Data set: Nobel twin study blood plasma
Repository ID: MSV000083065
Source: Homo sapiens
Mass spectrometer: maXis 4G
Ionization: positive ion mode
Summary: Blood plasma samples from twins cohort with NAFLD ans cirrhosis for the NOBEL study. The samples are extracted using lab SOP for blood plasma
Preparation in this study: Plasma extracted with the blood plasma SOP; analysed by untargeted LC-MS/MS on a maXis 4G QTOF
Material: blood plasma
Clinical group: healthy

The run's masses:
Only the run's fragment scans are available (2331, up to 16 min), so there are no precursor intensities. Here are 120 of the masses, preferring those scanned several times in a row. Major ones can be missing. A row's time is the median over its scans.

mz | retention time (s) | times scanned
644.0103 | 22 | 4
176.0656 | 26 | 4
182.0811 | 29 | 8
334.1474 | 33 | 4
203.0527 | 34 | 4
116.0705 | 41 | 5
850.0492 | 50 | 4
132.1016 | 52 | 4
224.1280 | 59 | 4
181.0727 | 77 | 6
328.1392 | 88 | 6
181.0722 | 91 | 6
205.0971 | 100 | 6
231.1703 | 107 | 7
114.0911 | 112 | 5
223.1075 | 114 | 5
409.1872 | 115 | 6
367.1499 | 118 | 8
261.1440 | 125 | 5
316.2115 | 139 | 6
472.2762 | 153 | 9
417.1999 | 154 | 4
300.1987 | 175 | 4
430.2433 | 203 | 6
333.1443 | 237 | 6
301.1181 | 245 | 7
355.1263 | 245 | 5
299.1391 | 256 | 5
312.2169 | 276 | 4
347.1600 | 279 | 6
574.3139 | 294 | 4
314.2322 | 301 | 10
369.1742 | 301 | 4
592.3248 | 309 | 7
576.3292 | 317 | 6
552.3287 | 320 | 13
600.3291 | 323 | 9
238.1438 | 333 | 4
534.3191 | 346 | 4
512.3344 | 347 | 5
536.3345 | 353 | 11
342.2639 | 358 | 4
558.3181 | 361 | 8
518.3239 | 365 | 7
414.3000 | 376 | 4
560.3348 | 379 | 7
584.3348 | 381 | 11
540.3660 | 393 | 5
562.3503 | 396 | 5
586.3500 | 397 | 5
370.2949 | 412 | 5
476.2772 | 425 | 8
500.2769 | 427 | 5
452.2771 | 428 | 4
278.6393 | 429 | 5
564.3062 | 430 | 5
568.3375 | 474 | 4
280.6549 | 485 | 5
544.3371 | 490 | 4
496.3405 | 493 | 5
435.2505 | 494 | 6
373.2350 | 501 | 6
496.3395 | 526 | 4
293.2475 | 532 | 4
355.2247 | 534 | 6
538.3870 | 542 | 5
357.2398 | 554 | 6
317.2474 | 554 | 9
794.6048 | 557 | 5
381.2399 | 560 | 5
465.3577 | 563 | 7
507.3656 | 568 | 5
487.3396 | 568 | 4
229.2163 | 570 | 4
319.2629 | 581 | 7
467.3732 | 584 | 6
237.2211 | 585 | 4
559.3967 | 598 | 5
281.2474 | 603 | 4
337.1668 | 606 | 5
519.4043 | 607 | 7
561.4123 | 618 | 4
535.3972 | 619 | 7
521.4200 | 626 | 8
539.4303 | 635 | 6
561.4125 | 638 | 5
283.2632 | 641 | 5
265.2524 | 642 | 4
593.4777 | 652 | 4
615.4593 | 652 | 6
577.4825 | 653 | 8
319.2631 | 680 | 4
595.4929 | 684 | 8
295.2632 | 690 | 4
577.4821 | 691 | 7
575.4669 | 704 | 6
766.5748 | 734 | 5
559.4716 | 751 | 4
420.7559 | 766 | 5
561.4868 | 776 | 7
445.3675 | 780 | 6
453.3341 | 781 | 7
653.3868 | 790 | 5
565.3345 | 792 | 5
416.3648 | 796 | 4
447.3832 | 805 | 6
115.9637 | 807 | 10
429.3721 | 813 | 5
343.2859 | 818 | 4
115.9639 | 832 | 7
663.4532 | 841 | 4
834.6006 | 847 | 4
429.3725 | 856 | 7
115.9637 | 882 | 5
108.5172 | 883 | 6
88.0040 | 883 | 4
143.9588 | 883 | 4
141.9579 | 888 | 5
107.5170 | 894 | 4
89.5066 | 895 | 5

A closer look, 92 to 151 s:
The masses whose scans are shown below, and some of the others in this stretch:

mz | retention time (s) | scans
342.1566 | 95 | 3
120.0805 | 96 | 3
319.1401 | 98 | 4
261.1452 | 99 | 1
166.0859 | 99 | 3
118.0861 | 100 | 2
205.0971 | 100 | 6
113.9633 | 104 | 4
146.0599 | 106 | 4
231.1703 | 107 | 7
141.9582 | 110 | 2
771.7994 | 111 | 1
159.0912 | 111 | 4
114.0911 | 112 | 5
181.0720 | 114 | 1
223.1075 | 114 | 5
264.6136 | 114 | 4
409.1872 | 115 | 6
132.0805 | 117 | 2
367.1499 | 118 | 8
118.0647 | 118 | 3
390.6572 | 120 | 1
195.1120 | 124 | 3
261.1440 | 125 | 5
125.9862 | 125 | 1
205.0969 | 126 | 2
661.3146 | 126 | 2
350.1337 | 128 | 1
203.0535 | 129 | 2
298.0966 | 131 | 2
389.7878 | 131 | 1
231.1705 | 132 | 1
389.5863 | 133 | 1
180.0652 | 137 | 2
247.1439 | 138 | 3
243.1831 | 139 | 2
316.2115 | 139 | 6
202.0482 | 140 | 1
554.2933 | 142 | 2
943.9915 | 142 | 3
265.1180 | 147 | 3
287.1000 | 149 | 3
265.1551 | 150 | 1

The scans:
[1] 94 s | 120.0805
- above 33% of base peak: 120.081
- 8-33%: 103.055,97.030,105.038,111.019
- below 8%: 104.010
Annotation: Tentative composition C8H10N+.

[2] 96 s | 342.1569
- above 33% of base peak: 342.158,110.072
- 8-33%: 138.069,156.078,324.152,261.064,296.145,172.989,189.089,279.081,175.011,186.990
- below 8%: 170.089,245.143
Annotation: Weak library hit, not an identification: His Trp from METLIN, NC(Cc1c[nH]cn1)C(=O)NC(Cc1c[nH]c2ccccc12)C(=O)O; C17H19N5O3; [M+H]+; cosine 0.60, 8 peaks. Formula: undetermined.

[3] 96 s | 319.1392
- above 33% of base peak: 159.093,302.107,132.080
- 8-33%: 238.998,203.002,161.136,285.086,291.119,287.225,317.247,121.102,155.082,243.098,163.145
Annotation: Tentative composition C15H19N4O4+. A better scan would help confirm this. Some main peaks are unassigned, so the spectrum may be mixed.

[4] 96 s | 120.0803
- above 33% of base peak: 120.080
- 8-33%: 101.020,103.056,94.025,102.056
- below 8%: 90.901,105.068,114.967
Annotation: Tentative composition C8H10N+. A better scan would help confirm this.

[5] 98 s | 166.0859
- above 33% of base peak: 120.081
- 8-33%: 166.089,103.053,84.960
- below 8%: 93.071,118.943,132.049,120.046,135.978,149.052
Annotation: Ion formula C9H12NO2+; adduct and structure open. A better scan would help confirm this. Estimated probability 0.97.
Peaks:
120.081 C8H10N+ (loss of CH2O2)
103.053 C8H7+ (loss of CH5NO2)
Possible structures (probability):
20% Cinnamic acid, O=C(O)C=Cc1ccccc1 as [M+NH4]+
11% Phenylalanine, NC(Cc1ccccc1)C(=O)O as [M+H]+
69% something else

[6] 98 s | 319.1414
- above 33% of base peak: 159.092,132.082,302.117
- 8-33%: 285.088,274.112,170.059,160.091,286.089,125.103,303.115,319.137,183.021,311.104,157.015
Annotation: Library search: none. Formula: undetermined. Small ions: 159.092 C10H11N2+.

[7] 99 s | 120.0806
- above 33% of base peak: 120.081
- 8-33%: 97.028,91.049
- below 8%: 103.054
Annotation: Ion formula C8H10N+; adduct and structure open.

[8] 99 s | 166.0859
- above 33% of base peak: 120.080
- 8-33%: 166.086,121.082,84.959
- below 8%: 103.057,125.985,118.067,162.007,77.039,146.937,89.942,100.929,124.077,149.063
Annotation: [M+H]+ of C9H11NO2: Phenylalanine, NC(Cc1ccccc1)C(=O)O. Estimated probability 0.92. Likely class: Carboxylic acids and derivatives. A better scan would help confirm this.
Peaks:
166.086 precursor
120.080 C8H10N+ phenylalanine immonium
77.039 C6H5+ phenyl
Possible structures for C9H11NO2 [M+H]+ (probability):
92% Phenylalanine, NC(Cc1ccccc1)C(=O)O
8% something else

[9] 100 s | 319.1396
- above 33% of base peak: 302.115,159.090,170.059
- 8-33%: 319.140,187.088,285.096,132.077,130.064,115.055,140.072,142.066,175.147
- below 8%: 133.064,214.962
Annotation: Likely formula C15H18N4O4 ([M+H]+, ion C15H19N4O4+).

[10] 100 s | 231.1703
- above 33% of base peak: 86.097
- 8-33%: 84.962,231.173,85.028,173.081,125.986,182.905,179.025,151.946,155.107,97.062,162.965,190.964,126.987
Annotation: Likely formula C11H22N2O3 ([M+H]+, ion C11H23N2O3+). Estimated probability 0.78. Likely class: Carboxylic acids and derivatives.
Peaks:
155.107 C9H15O2+ (loss of C2H8N2O)
86.097 C5H12N+
85.028 C4H5O2+
Possible structures for C11H22N2O3 [M+H]+ (probability):
7% H-Ile-Val-OH, CCC(C)C(N)C(=O)NC(C(=O)O)C(C)C
5% Leucylvaline, CC(C)CC(N)C(=O)NC(C(=O)O)C(C)C
88% something else

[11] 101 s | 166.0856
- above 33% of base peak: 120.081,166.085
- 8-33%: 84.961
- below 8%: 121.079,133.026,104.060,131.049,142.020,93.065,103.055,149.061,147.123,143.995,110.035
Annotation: [M+H]+ of C9H11NO2; best candidate, uncertain: Phenylalanine, NC(Cc1ccccc1)C(=O)O. A better scan would help confirm this. Estimated probability 0.52.
Peaks:
166.085 precursor
131.049 C9H7O+ (loss of H2O + NH3)
120.081 C8H10N+ (loss of CH2O2)
Possible structures for C9H11NO2 [M+H]+ (probability):
52% Phenylalanine, NC(Cc1ccccc1)C(=O)O
48% something else

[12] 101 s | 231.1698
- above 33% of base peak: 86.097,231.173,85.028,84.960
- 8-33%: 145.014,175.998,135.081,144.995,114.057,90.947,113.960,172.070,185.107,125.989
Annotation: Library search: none. Formula: undetermined. Small ions: 85.028 C4H5O2+.

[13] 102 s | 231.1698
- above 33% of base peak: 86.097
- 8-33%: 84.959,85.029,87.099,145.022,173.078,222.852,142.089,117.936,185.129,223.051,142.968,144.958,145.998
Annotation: Ion formula C11H23N2O3+; adduct and structure open. A better scan would help confirm this.

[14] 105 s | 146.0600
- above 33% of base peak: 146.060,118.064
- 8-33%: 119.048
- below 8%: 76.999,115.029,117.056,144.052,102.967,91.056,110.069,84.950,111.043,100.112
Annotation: Ion formula C9H8NO+; adduct and structure open. May be an in-source fragment.

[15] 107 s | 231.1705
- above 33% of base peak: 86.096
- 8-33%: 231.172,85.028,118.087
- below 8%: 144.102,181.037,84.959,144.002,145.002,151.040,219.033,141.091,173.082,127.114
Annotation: Likely formula C11H22N2O3 ([M+H]+, ion C11H23N2O3+). Estimated probability 0.89. Likely class: Carboxylic acids and derivatives.
Peaks:
231.172 precursor
144.102 C7H14NO2+ (loss of C4H9NO)
141.091 C8H13O2+ (loss of C3H10N2O)
86.096 C5H12N+
85.028 C4H5O2+

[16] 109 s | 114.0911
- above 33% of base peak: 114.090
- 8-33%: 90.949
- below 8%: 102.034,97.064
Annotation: Ion formula C6H12NO+; adduct and structure open. A better scan would help confirm this.

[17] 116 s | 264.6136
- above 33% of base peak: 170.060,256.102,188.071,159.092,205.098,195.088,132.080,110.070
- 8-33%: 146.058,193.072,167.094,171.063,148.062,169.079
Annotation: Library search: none. Formula: undetermined.

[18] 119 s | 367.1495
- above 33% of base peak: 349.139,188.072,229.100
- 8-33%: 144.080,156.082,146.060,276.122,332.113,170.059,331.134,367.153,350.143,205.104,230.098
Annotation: Likely 1-beta-D-Glucopyranosyl-L-tryptophan, NC(Cc1cn(C2OC(CO)C(O)C(O)C2O)c2ccccc12)C(=O)O or a close isomer (C17H22N2O7, [M+H]+). Estimated probability 0.73.
Peaks:
367.153 precursor
349.139 C17H21N2O6+ (loss of H2O)
332.113 C17H18NO6+ (loss of H2O + NH3)
276.122 C15H18NO4+ (loss of C2H5NO3)
170.059 C11H8NO+
146.060 C9H8NO+
144.080 C10H10N+
Possible structures for C17H22N2O7 [M+H]+ (probability):
19% 1-beta-D-Glucopyranosyl-L-tryptophan, NC(Cc1cn(C2OC(CO)C(O)C(O)C2O)c2ccccc12)C(=O)O
11% Tryptophan 2-C-mannoside, NC(Cc1c(C2OC(CO)C(O)C(O)C2O)[nH]c2ccccc12)C(=O)O
70% something else

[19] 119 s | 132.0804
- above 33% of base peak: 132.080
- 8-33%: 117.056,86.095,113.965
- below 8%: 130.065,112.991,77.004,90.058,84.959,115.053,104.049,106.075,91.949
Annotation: Ion formula C9H10N+; adduct and structure open.

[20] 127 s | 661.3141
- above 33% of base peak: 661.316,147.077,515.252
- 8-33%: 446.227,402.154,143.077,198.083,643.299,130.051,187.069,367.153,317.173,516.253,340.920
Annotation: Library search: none. Formula: undetermined.

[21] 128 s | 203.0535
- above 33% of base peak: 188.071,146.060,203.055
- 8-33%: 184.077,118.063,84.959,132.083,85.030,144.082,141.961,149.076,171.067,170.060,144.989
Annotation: Tentative composition C7H8N4NaO2+. Another ion of the same compound would help confirm this. Some main peaks are unassigned, so the spectrum may be mixed.

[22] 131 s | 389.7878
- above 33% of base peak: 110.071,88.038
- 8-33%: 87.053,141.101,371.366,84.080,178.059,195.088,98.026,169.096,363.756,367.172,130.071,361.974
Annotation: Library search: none. Formula: undetermined. Small ions: 110.071 C5H8N3+.

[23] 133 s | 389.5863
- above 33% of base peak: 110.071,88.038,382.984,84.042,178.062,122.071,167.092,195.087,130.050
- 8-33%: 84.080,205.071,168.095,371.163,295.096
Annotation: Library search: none. Formula: undetermined. Small ions: 167.092 C6H15O5+, 122.071 C6H8N3+, 110.071 C5H8N3+.

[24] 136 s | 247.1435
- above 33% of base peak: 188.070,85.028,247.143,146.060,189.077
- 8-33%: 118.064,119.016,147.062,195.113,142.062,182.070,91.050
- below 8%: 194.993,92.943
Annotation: Tentative composition C14H19N2O2+. Estimated probability 0.88.
Peaks:
247.143 precursor
195.113 C10H15N2O2+ (loss of C4H4)
188.070 C11H10NO2+ (loss of C3H9N)
146.060 C9H8NO+
91.050 C2H7N2O2+
85.028 C4H5O2+

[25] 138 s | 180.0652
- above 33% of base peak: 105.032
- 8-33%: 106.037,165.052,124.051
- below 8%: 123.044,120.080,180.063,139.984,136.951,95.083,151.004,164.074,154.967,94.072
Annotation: Ion formula C9H10NO3+; adduct and structure open. A better scan would help confirm this.

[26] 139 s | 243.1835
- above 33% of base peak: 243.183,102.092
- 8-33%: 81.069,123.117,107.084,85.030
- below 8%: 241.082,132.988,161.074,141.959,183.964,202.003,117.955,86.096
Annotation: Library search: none. Formula: undetermined. Small ions: 123.117 C9H15+.

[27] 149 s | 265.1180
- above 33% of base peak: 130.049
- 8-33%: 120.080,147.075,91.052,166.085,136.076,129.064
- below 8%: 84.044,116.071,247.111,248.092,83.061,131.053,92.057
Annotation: [M+H]+ of C13H16N2O4, probably Phenylacetylglutamine, NC(=O)CCC(NC(=O)Cc1ccccc1)C(=O)O. Estimated probability 0.80. Likely class: Carboxylic acids and derivatives.
Peaks:
248.092 C13H14NO4+ (loss of NH3)
147.075 C5H11N2O3+ (*NC(CCC(N)=O)C(=O)O)
136.076 C8H10NO+ (*NC(=O)Cc1ccccc1)
130.049 C5H8NO3+ (*C(CCC(N)=O)C(=O)O)
120.080 C8H10N+
116.071 C5H10NO2+
84.044 C4H6NO+
83.061 C4H7N2+
Possible structures for C13H16N2O4 [M+H]+ (probability):
80% Phenylacetylglutamine, NC(=O)CCC(NC(=O)Cc1ccccc1)C(=O)O
20% something else

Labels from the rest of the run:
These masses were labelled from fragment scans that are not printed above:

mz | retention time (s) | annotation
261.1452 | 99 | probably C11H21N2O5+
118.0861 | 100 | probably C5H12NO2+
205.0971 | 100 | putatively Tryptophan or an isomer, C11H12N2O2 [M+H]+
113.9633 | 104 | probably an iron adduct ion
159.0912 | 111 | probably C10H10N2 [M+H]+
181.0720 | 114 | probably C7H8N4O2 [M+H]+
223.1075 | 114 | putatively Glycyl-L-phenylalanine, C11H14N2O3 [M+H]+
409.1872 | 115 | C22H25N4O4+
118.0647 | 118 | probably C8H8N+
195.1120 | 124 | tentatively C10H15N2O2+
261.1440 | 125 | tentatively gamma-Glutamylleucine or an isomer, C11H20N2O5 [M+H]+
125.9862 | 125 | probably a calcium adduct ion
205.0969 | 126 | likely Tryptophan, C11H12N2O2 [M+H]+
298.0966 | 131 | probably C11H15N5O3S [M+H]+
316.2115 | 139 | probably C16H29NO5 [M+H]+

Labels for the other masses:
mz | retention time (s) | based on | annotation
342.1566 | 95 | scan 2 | no label
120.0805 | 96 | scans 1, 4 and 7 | tentatively C8H10N+
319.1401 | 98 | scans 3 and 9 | probably C15H18N4O4 [M+H]+
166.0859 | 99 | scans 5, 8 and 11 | likely Phenylalanine, C9H11NO2 [M+H]+
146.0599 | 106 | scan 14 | probably C9H8NO+
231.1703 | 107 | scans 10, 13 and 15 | probably C11H22N2O3 [M+H]+
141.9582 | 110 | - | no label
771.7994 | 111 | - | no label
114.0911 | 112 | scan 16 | probably C6H12NO+
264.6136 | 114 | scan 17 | no label
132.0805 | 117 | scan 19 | probably C9H10N+
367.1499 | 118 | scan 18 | likely 1-beta-D-Glucopyranosyl-L-tryptophan or an isomer, C17H22N2O7 [M+H]+
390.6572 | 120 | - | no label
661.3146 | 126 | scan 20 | no label
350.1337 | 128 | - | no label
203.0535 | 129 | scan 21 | tentatively C7H8N4NaO2+ (the spectrum may be mixed)
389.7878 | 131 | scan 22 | no label
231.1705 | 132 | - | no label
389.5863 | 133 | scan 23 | no label
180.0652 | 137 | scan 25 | probably C9H10NO3+
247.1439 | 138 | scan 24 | tentatively C14H19N2O2+
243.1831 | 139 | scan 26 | no label
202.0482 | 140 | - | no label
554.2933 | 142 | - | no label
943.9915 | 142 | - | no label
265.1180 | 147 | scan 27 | likely Phenylacetylglutamine, C13H16N2O4 [M+H]+
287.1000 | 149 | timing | probably [M+Na]+ of the molecule that gives 265.1180 (likely Phenylacetylglutamine)
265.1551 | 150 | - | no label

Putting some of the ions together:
- At 147 s, 2 masses probably come from one molecule, likely Phenylacetylglutamine (C13H16N2O4): 265.1180 [M+H]+ and 287.1000 [M+Na]+.